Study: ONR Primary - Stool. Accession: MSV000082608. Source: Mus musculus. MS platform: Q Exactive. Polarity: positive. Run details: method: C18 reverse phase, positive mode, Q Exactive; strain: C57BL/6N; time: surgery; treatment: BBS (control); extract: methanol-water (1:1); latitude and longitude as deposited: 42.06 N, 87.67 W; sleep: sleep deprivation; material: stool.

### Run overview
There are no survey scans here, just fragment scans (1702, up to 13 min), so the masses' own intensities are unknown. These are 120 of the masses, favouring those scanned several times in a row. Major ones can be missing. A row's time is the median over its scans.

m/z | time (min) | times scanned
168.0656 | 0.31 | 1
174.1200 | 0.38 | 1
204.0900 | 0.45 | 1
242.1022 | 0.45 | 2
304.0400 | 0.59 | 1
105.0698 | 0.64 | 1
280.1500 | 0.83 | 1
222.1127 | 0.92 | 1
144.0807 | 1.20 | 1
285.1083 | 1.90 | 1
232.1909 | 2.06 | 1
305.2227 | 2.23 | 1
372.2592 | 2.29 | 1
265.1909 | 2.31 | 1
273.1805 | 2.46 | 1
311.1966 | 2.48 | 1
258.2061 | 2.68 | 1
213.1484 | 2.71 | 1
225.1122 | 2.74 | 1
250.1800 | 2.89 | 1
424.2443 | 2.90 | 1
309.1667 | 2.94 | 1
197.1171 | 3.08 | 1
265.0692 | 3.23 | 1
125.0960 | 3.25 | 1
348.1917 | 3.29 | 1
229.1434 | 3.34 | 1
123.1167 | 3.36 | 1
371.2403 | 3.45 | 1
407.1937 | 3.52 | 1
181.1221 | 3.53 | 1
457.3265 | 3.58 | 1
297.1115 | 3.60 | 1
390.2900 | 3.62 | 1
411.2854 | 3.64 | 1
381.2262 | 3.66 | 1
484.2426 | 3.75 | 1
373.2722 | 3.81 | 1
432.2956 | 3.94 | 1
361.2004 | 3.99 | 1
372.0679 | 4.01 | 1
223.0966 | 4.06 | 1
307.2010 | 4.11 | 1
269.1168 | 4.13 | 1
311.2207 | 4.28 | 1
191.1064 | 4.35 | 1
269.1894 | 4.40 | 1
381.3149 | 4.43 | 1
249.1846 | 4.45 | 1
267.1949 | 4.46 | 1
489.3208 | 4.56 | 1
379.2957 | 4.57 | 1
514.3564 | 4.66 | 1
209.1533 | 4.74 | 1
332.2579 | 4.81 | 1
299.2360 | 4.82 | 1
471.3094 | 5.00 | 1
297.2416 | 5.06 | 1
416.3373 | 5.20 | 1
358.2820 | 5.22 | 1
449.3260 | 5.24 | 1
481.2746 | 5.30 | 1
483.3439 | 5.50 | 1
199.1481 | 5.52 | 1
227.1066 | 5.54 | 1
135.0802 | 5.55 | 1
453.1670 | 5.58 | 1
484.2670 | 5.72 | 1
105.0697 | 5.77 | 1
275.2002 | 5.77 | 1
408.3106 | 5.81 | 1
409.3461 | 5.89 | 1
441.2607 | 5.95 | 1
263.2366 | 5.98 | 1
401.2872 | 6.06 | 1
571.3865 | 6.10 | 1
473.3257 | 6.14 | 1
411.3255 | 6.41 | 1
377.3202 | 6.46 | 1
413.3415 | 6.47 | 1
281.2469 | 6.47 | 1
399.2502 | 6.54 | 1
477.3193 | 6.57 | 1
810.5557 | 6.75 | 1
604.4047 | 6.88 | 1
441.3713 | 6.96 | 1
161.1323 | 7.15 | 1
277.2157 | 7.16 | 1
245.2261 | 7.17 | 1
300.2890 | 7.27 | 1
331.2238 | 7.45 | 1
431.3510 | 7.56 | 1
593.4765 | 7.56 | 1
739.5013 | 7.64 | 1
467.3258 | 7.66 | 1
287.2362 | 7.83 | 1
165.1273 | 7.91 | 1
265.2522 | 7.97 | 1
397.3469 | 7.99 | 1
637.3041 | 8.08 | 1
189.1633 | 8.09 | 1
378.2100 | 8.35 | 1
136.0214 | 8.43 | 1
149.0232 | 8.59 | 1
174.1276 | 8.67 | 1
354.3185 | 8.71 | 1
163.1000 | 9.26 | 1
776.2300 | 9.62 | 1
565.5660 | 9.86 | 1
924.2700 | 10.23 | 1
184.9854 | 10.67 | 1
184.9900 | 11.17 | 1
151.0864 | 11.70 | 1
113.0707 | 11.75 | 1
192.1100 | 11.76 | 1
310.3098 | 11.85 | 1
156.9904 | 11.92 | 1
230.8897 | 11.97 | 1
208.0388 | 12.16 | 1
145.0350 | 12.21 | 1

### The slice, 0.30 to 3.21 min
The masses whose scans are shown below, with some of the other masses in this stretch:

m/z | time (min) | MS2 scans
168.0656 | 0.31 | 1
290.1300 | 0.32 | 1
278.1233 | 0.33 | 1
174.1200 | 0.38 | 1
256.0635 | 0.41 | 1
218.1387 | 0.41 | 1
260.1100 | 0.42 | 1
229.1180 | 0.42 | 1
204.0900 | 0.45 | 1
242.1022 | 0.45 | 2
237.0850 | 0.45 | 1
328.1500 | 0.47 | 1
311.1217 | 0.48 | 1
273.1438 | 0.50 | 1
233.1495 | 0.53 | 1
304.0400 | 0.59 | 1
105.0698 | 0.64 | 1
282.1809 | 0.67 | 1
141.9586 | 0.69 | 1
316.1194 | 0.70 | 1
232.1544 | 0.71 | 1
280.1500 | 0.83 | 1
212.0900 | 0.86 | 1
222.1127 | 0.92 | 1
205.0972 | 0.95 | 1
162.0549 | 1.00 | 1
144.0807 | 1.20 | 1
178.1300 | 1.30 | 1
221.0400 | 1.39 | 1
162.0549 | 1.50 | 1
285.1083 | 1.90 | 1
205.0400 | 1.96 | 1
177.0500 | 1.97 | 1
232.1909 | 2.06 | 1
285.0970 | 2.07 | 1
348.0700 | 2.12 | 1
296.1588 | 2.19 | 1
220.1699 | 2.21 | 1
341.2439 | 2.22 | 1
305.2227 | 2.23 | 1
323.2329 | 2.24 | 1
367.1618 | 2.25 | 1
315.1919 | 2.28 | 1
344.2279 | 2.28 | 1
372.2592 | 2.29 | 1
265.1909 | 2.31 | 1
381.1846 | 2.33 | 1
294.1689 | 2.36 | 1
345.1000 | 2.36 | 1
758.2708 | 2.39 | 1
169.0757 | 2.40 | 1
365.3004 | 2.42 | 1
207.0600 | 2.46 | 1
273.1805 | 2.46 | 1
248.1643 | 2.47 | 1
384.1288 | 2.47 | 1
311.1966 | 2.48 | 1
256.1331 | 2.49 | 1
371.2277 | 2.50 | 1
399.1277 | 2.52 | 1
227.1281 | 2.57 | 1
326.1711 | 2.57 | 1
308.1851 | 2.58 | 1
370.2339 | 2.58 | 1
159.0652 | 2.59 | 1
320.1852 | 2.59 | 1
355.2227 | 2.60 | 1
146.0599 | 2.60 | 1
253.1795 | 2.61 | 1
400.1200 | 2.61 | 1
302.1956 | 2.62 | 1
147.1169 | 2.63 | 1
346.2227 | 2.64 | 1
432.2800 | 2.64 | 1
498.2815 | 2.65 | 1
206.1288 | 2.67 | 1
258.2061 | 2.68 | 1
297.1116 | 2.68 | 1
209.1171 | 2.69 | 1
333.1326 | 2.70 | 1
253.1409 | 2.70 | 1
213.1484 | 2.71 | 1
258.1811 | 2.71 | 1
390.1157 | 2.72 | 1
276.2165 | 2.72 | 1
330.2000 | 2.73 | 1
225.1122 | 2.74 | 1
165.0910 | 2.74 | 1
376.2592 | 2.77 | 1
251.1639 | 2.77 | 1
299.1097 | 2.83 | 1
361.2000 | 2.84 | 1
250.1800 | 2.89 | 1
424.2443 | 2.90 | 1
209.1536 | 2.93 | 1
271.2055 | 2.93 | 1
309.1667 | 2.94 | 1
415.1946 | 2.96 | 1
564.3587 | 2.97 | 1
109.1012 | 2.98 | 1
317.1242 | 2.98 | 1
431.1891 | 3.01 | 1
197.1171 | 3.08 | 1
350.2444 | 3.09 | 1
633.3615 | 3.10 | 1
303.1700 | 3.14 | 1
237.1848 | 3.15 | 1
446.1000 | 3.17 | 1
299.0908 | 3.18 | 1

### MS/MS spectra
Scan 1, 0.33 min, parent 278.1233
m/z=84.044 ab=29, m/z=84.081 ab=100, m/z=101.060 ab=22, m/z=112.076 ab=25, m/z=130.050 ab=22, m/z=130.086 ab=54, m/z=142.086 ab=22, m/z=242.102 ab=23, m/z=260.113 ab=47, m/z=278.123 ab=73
Tentative composition C11H20NO7+. Estimated probability 0.70.
Peak assignments:
- 84.044: C4H6NO+ (C7H14O6 lost)
- 84.081: C5H10N+ (C6H10O7 lost)
- 101.060: C5H9O2+ (C6H11NO5 lost)
- 112.076: C6H10NO+ (C5H10O6 lost)
- 130.050: C5H8NO3+ (C6H12O4 lost)
- 130.086: C6H12NO2+ (C5H8O5 lost)
- 142.086: C7H12NO2+ (C4H8O5 lost)
- 242.102: C11H16NO5+ (2 H2O lost)
- 260.113: C11H18NO6+ (H2O lost)
- 278.123: C11H20NO7+ (precursor)
Chance of each structure for C11H19NO7 [M+H]+:
- O=C(CN1CCCC1C(=O)O)C(O)C(O)C(O)CO: 0.08
- N-(1-Deoxy-1-fructosyl)proline, O=C(O)C1CCCN1CC1(O)OC(CO)C(O)C1O: 0.04
- other: 0.88

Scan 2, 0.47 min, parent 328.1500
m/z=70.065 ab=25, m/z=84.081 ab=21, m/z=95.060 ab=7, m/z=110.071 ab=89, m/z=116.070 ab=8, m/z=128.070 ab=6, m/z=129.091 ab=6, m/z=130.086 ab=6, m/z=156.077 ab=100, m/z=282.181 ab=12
Tentative composition C14H22N3O6+. Estimated probability 0.61.
Peak assignments:
- 70.065: C4H8N+
- 84.081: C5H10N+
- 95.060: C5H7N2+
- 110.071: C5H8N3+
- 116.070: C5H10NO2+
- 128.070: C6H10NO2+
- 129.091: C7H13O2+ (C7H9N3O4 lost)
- 130.086: C6H12NO2+ (C8H10N2O4 lost)
- 156.077: C6H10N3O2+ (C8H12O4 lost)

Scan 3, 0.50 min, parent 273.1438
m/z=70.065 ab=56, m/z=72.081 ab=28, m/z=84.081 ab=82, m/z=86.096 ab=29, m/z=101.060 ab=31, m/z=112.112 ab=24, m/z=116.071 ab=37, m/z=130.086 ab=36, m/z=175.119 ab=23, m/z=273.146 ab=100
Ion C12H21N2O5+, likely [M+H]+ of C12H20N2O5; structure open. Estimated probability 0.81.
Peak assignments:
- 70.065: C4H8N+
- 72.081: C4H10N+
- 84.081: C5H10N+ (C7H11NO5 lost)
- 86.096: C5H12N+ (C7H9NO5 lost)
- 101.060: C5H9O2+ (C7H12N2O3 lost)
- 112.112: C7H14N+ (C5H7NO5 lost)
- 116.071: C5H10NO2+ (C7H11NO3 lost)
- 130.086: C6H12NO2+ (C6H9NO3 lost)
- 273.146: C12H21N2O5+ (precursor)

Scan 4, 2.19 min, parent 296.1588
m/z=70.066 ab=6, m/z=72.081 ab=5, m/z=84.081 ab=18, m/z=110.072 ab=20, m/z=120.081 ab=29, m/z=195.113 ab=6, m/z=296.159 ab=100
Fragments with one fitting formula: 84.081 C5H10N+, 72.081 C4H10N+, 70.066 C4H8N+. Often a marker: 84.081 (lysine or pipecolate immonium), 70.066 (proline immonium); isomers are possible. No formula scored well. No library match.

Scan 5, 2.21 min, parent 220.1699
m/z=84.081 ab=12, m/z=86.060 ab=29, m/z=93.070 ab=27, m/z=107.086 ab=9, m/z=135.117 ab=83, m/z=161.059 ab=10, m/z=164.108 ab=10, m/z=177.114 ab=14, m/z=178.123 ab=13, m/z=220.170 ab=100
Tentative composition C14H22NO+. Estimated probability 0.83.
Peak assignments:
- 84.081: C5H10N+ (C9H12O lost)
- 86.060: C4H8NO+ (C10H14 lost)
- 93.070: C7H9+ (C7H13NO lost)
- 107.086: C8H11+ (C6H11NO lost)
- 135.117: C10H15+ (C4H7NO lost)
- 164.108: C10H14NO+ (C4H8 lost)
- 178.123: C11H16NO+ (C3H6 lost)
- 220.170: C14H22NO+ (precursor)

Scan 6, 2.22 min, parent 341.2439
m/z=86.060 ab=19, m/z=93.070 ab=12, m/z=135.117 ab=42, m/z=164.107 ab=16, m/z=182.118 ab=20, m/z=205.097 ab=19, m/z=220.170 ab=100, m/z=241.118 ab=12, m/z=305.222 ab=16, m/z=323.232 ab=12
Ion formula C18H33N2O4+; adduct and structure open. Estimated probability 0.95.
Peak assignments:
- 86.060: C4H8NO+
- 93.070: C7H9+
- 135.117: C10H15+
- 164.107: C10H14NO+ (C8H19NO3 lost)
- 182.118: C10H16NO2+ (C8H17NO2 lost)
- 220.170: C14H22NO+ (C4H11NO3 lost)
- 241.118: C11H17N2O4+ (C7H16 lost)
- 305.222: C18H29N2O2+ (2 H2O lost)
- 323.232: C18H31N2O3+ (H2O lost)

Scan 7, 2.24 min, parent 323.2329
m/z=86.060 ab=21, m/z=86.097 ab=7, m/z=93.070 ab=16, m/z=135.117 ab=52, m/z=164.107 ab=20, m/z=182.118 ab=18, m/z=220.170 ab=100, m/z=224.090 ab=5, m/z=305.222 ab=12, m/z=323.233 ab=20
Ion formula C18H31N2O3+; adduct and structure open. Another ion of the same compound would help confirm this. Estimated probability 0.90.
Peak assignments:
- 86.060: C4H8NO+
- 86.097: C5H12N+
- 93.070: C7H9+
- 135.117: C10H15+ (C8H16N2O3 lost)
- 164.107: C10H14NO+ (C8H17NO2 lost)
- 182.118: C10H16NO2+ (C8H15NO lost)
- 220.170: C14H22NO+ (C4H9NO2 lost)
- 305.222: C18H29N2O2+ (H2O lost)
- 323.233: C18H31N2O3+ (precursor)

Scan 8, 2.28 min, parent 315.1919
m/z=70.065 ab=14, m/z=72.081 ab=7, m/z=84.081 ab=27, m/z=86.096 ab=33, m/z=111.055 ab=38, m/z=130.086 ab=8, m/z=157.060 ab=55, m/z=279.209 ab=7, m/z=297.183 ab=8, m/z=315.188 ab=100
Precursor loses H2O to 297.183. Fragments with one fitting formula: 157.060 C6H9N2O3+, 111.055 C5H7N2O+, 86.096 C5H12N+, 84.081 C5H10N+, 72.081 C4H10N+, 70.065 C4H8N+. Often a marker: 86.096 (leucine or isoleucine immonium), 84.081 (lysine or pipecolate immonium), 70.065 (proline immonium); isomers are possible. No formula scored well. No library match.

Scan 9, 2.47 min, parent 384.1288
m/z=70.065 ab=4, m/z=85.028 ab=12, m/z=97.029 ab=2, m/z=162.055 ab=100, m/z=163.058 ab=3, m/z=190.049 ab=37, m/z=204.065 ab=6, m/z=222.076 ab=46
Tentative composition C17H22NO9+. Estimated probability 0.79.
Peak assignments:
- 85.028: C4H5O2+
- 162.055: C9H8NO2+
- 190.049: C10H8NO3+ (C7H14O6 lost)
- 204.065: C11H10NO3+ (C6H12O6 lost)
- 222.076: C11H12NO4+ (C6H10O5 lost)

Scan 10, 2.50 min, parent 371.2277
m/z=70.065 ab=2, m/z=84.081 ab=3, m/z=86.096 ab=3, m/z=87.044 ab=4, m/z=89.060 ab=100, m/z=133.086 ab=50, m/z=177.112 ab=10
[M+H]+ of C16H34O9: Octaethylene glycol, OCCOCCOCCOCCOCCOCCOCCOCCO. Estimated probability 0.92.
Peak assignments:
- 89.060: C4H9O2+
- 133.086: C6H13O3+
- 177.112: C8H17O4+ (C8H18O5 lost)
Chance of each structure for C16H34O9 [M+H]+:
- Octaethylene glycol, OCCOCCOCCOCCOCCOCCOCCOCCO: 0.92
- other: 0.08

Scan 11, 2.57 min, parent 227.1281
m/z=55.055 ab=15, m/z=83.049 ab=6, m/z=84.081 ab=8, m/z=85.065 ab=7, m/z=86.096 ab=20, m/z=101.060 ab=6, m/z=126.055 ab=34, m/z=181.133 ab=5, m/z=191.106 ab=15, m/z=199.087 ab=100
Precursor loses 2 H2O to 191.106. Fragments with one fitting formula: 101.060 C5H9O2+, 86.096 C5H12N+, 85.065 C5H9O+, 84.081 C5H10N+, 83.049 C5H7O+, 55.055 C4H7+. Often a marker: 86.096 (leucine or isoleucine immonium); isomers are possible. No formula scored well. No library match.

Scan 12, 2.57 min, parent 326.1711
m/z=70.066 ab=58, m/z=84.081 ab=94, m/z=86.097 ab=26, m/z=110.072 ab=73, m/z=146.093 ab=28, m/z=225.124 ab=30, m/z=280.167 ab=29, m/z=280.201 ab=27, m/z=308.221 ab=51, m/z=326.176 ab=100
Ion C15H24N3O5+, likely [M+H]+ of C15H23N3O5; structure open. This scan alone may not settle the call. Estimated probability 0.72.
Peak assignments:
- 70.066: C4H8N+
- 84.081: C5H10N+
- 86.097: C5H12N+
- 110.072: C5H8N3+
- 146.093: C5H12N3O2+ (C10H12O3 lost)

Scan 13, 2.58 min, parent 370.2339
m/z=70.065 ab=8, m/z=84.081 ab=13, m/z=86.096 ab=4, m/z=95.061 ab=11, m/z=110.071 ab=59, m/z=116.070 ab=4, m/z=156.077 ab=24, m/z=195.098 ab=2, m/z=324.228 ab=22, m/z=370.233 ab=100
Tentative composition C18H32N3O5+. Estimated probability 0.84.
Peak assignments:
- 70.065: C4H8N+
- 84.081: C5H10N+
- 86.096: C5H12N+
- 95.061: C5H7N2+
- 110.071: C5H8N3+
- 116.070: C5H10NO2+
- 156.077: C6H10N3O2+
- 195.098: C6H15N2O5+ (C12H17N lost)
- 324.228: C17H30N3O3+ (CH2O2 lost)
- 370.233: C18H32N3O5+ (precursor)

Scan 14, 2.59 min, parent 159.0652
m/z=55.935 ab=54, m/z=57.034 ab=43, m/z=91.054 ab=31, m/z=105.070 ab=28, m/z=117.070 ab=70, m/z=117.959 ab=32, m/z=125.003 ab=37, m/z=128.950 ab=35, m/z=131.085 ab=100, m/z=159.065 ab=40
Tentative composition C7H11O4+. This scan alone may not settle the call.

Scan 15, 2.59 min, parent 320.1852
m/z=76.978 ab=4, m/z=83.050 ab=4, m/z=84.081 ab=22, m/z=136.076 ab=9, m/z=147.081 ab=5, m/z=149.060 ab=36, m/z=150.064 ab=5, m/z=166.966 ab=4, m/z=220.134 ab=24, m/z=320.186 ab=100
Ion C18H26NO4+, likely [M+H]+ of C18H25NO4; structure open. This scan alone may not settle the call. Estimated probability 0.75.
Peak assignments:
- 83.050: C5H7O+
- 84.081: C5H10N+
- 136.076: C8H10NO+ (C10H16O3 lost)
- 147.081: C10H11O+ (C8H15NO3 lost)
- 149.060: C9H9O2+ (C9H17NO2 lost)
- 320.186: C18H26NO4+ (precursor)

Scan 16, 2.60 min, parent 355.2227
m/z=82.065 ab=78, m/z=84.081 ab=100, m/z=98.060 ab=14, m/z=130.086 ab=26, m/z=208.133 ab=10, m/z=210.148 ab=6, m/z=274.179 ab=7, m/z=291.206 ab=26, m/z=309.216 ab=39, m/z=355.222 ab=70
Tentative composition C18H31N2O5+. This scan alone may not settle the call. Estimated probability 0.82.
Peak assignments:
- 82.065: C5H8N+
- 84.081: C5H10N+
- 98.060: C5H8NO+
- 130.086: C6H12NO2+
- 208.133: C12H18NO2+ (C6H13NO3 lost)
- 210.148: C12H20NO2+ (C6H11NO3 lost)
- 274.179: C17H24NO2+
- 291.206: C17H27N2O2+ (CH2O2 + H2O lost)
- 309.216: C17H29N2O3+ (CH2O2 lost)
- 355.222: C18H31N2O5+ (precursor)

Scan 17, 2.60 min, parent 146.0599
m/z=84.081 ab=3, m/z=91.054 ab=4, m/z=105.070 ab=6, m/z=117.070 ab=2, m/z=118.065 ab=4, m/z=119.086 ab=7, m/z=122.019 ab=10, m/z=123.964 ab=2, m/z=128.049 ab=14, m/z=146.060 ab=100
Ion formula C9H8NO+; adduct and structure open.

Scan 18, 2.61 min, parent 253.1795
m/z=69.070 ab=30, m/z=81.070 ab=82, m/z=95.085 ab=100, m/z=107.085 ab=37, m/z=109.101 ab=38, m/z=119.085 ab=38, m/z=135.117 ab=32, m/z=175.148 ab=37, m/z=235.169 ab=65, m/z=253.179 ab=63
Precursor loses H2O to 235.169. Fragments with one fitting formula: 135.117 C10H15+, 119.085 C9H11+, 109.101 C8H13+, 107.085 C8H11+, 95.085 C7H11+, 81.070 C6H9+, 69.070 C5H9+. No formula scored well. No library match.

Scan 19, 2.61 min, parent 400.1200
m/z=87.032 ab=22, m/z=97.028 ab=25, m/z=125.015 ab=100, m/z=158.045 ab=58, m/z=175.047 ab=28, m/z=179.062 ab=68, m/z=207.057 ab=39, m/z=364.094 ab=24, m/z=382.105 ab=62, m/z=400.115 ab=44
Tentative composition C15H23NNaO10+. Another ion of the same compound would help confirm this.

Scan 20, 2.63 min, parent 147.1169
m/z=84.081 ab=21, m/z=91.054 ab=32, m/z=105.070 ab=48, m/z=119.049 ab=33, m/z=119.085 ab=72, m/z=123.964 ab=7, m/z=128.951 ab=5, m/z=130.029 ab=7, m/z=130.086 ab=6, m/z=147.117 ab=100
Precursor loses C2H4 to 119.085, C3H6 to 105.070, C4H8 to 91.054. Fragments with one fitting formula: 119.085 C9H11+, 105.070 C8H9+, 91.054 C7H7+. Often a marker: 91.054 (benzyl or tropylium); isomers are possible. No formula scored well. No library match.

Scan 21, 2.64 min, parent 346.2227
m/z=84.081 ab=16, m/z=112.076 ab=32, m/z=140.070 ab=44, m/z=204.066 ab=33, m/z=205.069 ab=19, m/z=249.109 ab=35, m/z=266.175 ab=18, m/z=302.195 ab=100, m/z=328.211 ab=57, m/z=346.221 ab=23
Tentative composition C17H32NO6+. This scan alone may not settle the call. Estimated probability 0.65.
Peak assignments:
- 84.081: C5H10N+
- 112.076: C6H10NO+
- 140.070: C7H10NO2+
- 266.175: C15H24NO3+
- 302.195: C15H28NO5+ (C2H4O lost)
- 328.211: C17H30NO5+ (H2O lost)
- 346.221: C17H32NO6+ (precursor)

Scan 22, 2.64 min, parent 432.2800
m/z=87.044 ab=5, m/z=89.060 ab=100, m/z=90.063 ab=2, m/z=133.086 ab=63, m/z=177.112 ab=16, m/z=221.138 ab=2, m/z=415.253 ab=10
Likely Nonaethylene glycol, OCCOCCOCCOCCOCCOCCOCCOCCOCCO (C18H38O10, [M+NH4]+). Estimated probability 0.88. Class: Organooxygen compounds.
Peak assignments:
- 87.044: C4H7O2+
- 89.060: C4H9O2+
- 133.086: C6H13O3+
- 177.112: C8H17O4+
- 415.253: C18H39O10+ (NH3 lost)
Chance of each structure for C18H38O10 [M+NH4]+:
- Nonaethylene glycol, OCCOCCOCCOCCOCCOCCOCCOCCOCCO: 0.88
- other: 0.12

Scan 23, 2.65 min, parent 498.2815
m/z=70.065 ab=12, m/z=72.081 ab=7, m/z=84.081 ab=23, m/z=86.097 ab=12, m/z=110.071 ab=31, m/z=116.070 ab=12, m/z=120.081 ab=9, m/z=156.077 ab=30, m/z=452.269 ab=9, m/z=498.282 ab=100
Tentative composition C24H40N3O8+. This scan alone may not settle the call. Estimated probability 0.65.
Peak assignments:
- 70.065: C4H8N+
- 72.081: C4H10N+
- 84.081: C5H10N+
- 86.097: C5H12N+
- 110.071: C5H8N3+
- 116.070: C5H10NO2+
- 120.081: C8H10N+
- 156.077: C6H10N3O2+
- 498.282: C24H40N3O8+ (precursor)

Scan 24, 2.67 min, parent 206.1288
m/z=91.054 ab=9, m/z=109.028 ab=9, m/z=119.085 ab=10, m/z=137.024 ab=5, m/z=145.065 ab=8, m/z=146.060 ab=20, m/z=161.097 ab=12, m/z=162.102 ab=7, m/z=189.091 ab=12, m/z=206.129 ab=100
Tentative composition C11H16N3O+. The call may need more than this one scan. Estimated probability 0.72.
Peak assignments:
- 91.054: C7H7+ (C4H9N3O lost)
- 119.085: C9H11+ (C2H5N3O lost)
- 145.065: C10H9O+ (CH7N3 lost)
- 146.060: C9H8NO+ (C2H8N2 lost)
- 162.102: C9H12N3+ (C2H4O lost)
- 206.129: C11H16N3O+ (precursor)
Chance of each structure for C11H15N3O [M+H]+:
- 2-(2-amino-5,6-dimethylbenzimidazol-1-yl)ethanol, Cc1cc2nc(N)n(CCO)c2cc1C: 0.41
- other: 0.59

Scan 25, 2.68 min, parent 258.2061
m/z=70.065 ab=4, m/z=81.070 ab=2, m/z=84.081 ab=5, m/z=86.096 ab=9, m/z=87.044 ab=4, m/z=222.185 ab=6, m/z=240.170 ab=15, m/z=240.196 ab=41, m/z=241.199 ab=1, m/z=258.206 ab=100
Ion C14H28NO3+, likely [M+H]+ of C14H27NO3; structure open. Estimated probability 0.72.
Peak assignments:
- 70.065: C4H8N+ (C10H20O3 lost)
- 81.070: C6H9+ (C8H19NO3 lost)
- 84.081: C5H10N+ (C9H18O3 lost)
- 86.096: C5H12N+ (C9H16O3 lost)
- 87.044: C4H7O2+ (C10H21NO lost)
- 222.185: C14H24NO+ (2 H2O lost)
- 240.196: C14H26NO2+ (H2O lost)
- 258.206: C14H28NO3+ (precursor)
Chance of each structure for C14H27NO3 [M+H]+:
- CC1NC(CCCCCCCC(=O)O)CCC1O: 0.13
- other: 0.87

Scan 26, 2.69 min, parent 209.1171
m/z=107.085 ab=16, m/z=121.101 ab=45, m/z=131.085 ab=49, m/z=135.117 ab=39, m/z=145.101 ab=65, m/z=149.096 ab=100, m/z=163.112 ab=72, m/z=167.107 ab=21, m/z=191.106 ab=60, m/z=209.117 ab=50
[M+H-H2O]+ of C12H18O4; a weak lead is 12-hydroxyjasmonic acid, O=C(O)CC1CCC(=O)C1CC=CCCO or something close to it. Estimated probability 0.63.
Peak assignments:
- 107.085: C8H11+ (C4H6O3 lost)
- 121.101: C9H13+ (C3H4O3 lost)
- 131.085: C10H11+ (C2H6O3 lost)
- 135.117: C10H15+ (C2H2O3 lost)
- 145.101: C11H13+ (CH2O2 + H2O lost)
- 149.096: C10H13O+ (C2H4O2 lost)
- 163.112: C11H15O+ (CH2O2 lost)
- 167.107: C10H15O2+ (C2H2O lost)
- 191.106: C12H15O2+ (H2O lost)
- 209.117: C12H17O3+ (precursor)
Chance of each structure for C12H18O4 [M+H-H2O]+:
- 12-hydroxyjasmonic acid, O=C(O)CC1CCC(=O)C1CC=CCCO: 0.22
- 4'-hydroxyjasmonic acid, CC(O)C=CCC1C(=O)CCC1CC(=O)O: 0.06
- other: 0.72

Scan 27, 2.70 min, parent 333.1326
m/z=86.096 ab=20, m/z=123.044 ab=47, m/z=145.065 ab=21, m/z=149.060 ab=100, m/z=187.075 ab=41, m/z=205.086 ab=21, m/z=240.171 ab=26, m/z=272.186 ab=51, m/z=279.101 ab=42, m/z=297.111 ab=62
Precursor loses 2 H2O to 297.111, 3 H2O to 279.101, C6H10O4 to 187.075. Fragments with one fitting formula: 123.044 C7H7O2+, 86.096 C5H12N+. Often a marker: 86.096 (leucine or isoleucine immonium); isomers are possible. No formula scored well. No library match.

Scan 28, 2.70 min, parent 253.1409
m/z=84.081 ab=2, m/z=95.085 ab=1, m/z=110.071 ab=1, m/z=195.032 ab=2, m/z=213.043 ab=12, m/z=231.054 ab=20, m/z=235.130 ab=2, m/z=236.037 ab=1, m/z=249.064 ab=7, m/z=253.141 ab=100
Precursor loses H2O to 235.130. Fragments with one fitting formula: 110.071 C5H8N3+, 95.085 C7H11+, 84.081 C5H10N+. No formula scored well. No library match.

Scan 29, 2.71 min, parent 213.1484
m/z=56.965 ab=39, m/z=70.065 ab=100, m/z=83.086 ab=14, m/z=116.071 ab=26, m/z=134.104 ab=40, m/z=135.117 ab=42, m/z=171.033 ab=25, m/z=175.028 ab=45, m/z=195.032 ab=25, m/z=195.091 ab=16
Fragments with one fitting formula: 135.117 C10H15+, 83.086 C6H11+. No formula scored well. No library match.

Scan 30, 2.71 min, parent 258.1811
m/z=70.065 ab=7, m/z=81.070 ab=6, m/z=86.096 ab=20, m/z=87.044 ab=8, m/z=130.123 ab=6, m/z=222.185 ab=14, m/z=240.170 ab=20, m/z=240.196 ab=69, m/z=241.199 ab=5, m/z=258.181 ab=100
Precursor loses H2O to 240.170. Fragments with one fitting formula: 130.123 C7H16NO+, 87.044 C4H7O2+, 86.096 C5H12N+, 81.070 C6H9+, 70.065 C4H8N+. Often a marker: 86.096 (leucine or isoleucine immonium); isomers are possible. No formula scored well. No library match.

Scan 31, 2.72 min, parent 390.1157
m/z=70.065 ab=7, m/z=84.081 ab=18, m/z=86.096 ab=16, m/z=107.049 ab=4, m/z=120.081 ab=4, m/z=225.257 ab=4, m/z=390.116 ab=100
Tentative composition C17H21NNaO8+. Another ion of the same compound would help confirm this. Estimated probability 0.59.
Peak assignments:
- 70.065: C4H8N+
- 84.081: C5H10N+
- 86.096: C5H12N+
- 107.049: C7H7O+
- 120.081: C8H10N+
- 390.116: C17H21NNaO8+ (precursor)

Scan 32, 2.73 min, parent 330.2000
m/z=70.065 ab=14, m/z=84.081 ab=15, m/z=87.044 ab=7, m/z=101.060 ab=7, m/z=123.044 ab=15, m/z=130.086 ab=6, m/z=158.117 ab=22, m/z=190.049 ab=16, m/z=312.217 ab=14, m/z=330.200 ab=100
Fragments with one fitting formula: 158.117 C8H16NO2+, 130.086 C6H12NO2+, 123.044 C7H7O2+, 101.060 C5H9O2+, 87.044 C4H7O2+, 84.081 C5H10N+, 70.065 C4H8N+. Often a marker: 84.081 (lysine or pipecolate immonium), 70.065 (proline immonium); isomers are possible. No formula scored well. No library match.

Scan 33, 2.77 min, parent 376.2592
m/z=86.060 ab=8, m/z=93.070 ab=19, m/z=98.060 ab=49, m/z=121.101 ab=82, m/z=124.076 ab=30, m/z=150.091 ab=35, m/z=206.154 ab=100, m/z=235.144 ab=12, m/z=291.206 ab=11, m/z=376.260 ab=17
Tentative composition C21H34N3O3+. Another ion of the same compound would help confirm this. Estimated probability 0.78.
Peak assignments:
- 86.060: C4H8NO+
- 93.070: C7H9+
- 98.060: C5H8NO+
- 121.101: C9H13+
- 124.076: C7H10NO+
- 150.091: C9H12NO+
- 206.154: C13H20NO+ (C8H14N2O2 lost)
- 235.144: C13H19N2O2+ (C8H15NO lost)
- 291.206: C17H27N2O2+ (C4H7NO lost)
- 376.260: C21H34N3O3+ (precursor)

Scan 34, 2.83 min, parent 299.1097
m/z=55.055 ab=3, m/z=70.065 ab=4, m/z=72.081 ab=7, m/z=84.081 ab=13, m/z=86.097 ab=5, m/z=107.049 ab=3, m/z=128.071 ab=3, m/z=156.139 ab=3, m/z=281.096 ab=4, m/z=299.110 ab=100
Level 4: C10H14N6O5 | [M+H]+.
Peak assignments:
- 55.055: C4H7+
- 70.065: C4H8N+
- 72.081: C4H10N+
- 84.081: C5H10N+
- 86.097: C5H12N+
- 128.071: C6H10NO2+ (C4H5N5O3 lost)
- 299.110: C10H15N6O5+ (precursor)

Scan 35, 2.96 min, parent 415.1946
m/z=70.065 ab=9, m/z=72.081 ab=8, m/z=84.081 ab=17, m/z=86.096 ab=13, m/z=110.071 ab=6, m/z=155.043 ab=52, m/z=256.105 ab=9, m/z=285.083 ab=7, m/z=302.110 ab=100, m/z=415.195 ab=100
Ion C19H28N4NaO5+, likely [M+Na]+ of C19H28N4O5; structure open. Estimated probability 0.88.
Peak assignments:
- 70.065: C4H8N+
- 72.081: C4H10N+
- 84.081: C5H10N+
- 86.096: C5H12N+
- 110.071: C5H8N3+
- 155.043: C4H8N2NaO3+
- 256.105: C12H15N3NaO2+ (C7H13NO3 lost)
- 302.110: C13H17N3NaO4+ (C6H11NO lost)
- 415.195: C19H28N4NaO5+ (precursor)

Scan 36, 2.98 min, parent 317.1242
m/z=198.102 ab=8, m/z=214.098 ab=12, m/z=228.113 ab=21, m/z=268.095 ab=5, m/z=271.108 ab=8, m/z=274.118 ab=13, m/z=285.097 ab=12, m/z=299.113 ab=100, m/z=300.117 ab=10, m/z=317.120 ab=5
Ion C15H17N4O4+, likely [M+H]+ of C15H16N4O4; structure open. Estimated probability 0.95.
Peak assignments:
- 198.102: C12H12N3+ (C3H5NO4 lost)
- 214.098: C12H12N3O+ (C3H5NO3 lost)
- 228.113: C13H14N3O+ (C2H3NO3 lost)
- 274.118: C14H16N3O3+ (HNCO lost)
- 285.097: C14H13N4O3+ (CH4O lost)
- 299.113: C15H15N4O3+ (H2O lost)

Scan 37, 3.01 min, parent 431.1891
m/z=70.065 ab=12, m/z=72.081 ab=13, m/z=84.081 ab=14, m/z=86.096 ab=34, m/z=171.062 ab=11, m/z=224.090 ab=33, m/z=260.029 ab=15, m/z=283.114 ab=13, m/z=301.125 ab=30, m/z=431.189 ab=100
Fragments with one fitting formula: 86.096 C5H12N+, 84.081 C5H10N+, 72.081 C4H10N+, 70.065 C4H8N+. Often a marker: 86.096 (leucine or isoleucine immonium), 84.081 (lysine or pipecolate immonium), 70.065 (proline immonium); isomers are possible. No formula scored well. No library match.

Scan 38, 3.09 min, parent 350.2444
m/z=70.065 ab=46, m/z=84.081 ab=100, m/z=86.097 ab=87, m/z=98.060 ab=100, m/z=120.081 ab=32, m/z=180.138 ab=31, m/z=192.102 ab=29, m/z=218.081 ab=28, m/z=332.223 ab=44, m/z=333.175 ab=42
Fragments with one fitting formula: 120.081 C8H10N+, 98.060 C5H8NO+, 86.097 C5H12N+, 84.081 C5H10N+, 70.065 C4H8N+. Often a marker: 120.081 (phenylalanine immonium), 86.097 (leucine or isoleucine immonium), 84.081 (lysine or pipecolate immonium); isomers are possible. No formula scored well. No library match.

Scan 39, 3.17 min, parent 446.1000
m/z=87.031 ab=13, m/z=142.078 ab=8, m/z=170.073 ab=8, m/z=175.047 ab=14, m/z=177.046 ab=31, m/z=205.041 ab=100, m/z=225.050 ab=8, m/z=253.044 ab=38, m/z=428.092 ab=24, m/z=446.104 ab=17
Ion C18H14F2N7O5+; neutral C18H13F2N7O5, RDBE 15; structure open.
Peak assignments:
- 428.092: C18H12F2N7O4+ (H2O lost)
- 446.104: C18H14F2N7O5+ (precursor)

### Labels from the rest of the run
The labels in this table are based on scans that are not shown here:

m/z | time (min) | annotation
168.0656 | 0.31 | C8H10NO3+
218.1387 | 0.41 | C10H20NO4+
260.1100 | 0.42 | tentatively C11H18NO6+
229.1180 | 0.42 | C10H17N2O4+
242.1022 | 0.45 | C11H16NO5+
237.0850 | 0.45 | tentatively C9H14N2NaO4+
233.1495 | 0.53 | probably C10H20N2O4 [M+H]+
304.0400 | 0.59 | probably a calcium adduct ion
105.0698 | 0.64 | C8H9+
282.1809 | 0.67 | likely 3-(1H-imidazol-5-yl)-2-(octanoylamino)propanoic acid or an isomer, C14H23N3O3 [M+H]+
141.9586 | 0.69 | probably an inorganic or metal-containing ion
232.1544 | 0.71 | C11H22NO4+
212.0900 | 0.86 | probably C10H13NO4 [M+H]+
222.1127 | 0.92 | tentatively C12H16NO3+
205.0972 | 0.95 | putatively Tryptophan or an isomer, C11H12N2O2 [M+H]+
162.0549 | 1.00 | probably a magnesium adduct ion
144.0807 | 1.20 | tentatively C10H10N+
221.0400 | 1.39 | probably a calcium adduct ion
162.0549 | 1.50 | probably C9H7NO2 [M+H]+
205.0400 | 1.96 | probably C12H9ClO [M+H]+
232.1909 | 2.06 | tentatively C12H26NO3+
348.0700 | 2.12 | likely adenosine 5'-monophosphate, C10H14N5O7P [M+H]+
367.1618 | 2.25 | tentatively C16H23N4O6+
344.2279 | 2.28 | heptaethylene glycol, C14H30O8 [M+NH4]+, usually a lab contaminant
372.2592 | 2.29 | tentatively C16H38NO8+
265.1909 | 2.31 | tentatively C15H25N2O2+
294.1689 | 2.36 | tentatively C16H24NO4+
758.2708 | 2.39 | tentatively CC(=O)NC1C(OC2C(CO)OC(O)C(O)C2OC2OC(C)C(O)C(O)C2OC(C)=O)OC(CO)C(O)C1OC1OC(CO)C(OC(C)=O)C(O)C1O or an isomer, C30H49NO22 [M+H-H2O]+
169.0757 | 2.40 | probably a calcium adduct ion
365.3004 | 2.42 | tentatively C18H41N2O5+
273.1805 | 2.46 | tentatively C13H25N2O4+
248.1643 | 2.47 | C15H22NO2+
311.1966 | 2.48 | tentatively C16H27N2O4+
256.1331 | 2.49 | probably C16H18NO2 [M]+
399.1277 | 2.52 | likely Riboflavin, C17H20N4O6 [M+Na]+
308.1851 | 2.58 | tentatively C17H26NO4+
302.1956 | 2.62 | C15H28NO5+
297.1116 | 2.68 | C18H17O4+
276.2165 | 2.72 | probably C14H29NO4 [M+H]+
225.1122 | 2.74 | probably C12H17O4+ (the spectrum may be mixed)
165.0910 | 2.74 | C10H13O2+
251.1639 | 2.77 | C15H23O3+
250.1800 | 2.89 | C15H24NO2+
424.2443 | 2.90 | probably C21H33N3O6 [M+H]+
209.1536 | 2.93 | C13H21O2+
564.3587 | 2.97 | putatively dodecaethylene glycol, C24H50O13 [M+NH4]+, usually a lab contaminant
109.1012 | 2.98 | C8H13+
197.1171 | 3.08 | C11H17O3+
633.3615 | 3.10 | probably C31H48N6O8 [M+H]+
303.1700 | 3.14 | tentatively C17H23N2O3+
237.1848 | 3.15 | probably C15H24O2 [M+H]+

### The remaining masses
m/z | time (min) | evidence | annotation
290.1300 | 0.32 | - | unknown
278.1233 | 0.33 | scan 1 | tentatively C11H20NO7+
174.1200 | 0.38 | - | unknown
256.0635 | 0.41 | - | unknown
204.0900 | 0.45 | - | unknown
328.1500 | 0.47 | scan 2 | tentatively C14H22N3O6+
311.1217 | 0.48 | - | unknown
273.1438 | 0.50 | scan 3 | probably C12H20N2O5 [M+H]+
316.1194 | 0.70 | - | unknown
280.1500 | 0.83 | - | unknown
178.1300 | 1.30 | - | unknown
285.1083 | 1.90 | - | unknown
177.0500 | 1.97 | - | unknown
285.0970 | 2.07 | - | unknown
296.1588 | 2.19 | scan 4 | unknown
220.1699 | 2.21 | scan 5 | tentatively C14H22NO+
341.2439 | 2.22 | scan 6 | C18H33N2O4+
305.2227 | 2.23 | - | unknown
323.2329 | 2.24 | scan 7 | probably C18H31N2O3+
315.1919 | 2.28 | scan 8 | unknown
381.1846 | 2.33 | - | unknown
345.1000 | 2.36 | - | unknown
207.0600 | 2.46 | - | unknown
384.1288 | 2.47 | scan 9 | tentatively C17H22NO9+
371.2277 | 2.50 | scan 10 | Octaethylene glycol, C16H34O9 [M+H]+, usually a lab contaminant
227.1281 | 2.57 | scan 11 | unknown
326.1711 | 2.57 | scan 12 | probably C15H23N3O5 [M+H]+
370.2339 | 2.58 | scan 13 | tentatively C18H32N3O5+
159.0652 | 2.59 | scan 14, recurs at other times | tentatively C7H11O4+ (perhaps background, or a peak's tail)
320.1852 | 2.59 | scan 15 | probably C18H25NO4 [M+H]+
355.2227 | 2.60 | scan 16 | tentatively C18H31N2O5+
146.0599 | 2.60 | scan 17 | probably C9H8NO+
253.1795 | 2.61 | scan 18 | unknown
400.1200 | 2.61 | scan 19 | tentatively C15H23NNaO10+
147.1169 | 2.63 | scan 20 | unknown
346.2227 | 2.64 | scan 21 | tentatively C17H32NO6+
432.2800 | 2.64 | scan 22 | likely Nonaethylene glycol, C18H38O10 [M+NH4]+, usually a lab contaminant
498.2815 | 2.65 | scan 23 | tentatively C24H40N3O8+
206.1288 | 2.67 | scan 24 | tentatively C11H16N3O+
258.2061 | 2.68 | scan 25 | probably C14H27NO3 [M+H]+
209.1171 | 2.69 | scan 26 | tentatively 12-hydroxyjasmonic acid or an isomer, C12H18O4 [M+H-H2O]+
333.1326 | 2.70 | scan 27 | unknown
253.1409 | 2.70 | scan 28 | unknown
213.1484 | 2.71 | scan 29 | unknown
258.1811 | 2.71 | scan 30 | unknown
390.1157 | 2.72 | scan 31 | tentatively C17H21NNaO8+
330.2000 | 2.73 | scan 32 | unknown
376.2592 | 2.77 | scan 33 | tentatively C21H34N3O3+
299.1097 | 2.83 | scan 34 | probably C10H14N6O5 [M+H]+
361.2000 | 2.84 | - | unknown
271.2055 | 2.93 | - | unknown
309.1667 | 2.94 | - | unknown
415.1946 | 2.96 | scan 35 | probably C19H28N4O5 [M+Na]+
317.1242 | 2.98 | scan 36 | probably C15H16N4O4 [M+H]+
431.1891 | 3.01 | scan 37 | unknown
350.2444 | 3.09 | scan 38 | unknown
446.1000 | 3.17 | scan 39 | C18H14F2N7O5+
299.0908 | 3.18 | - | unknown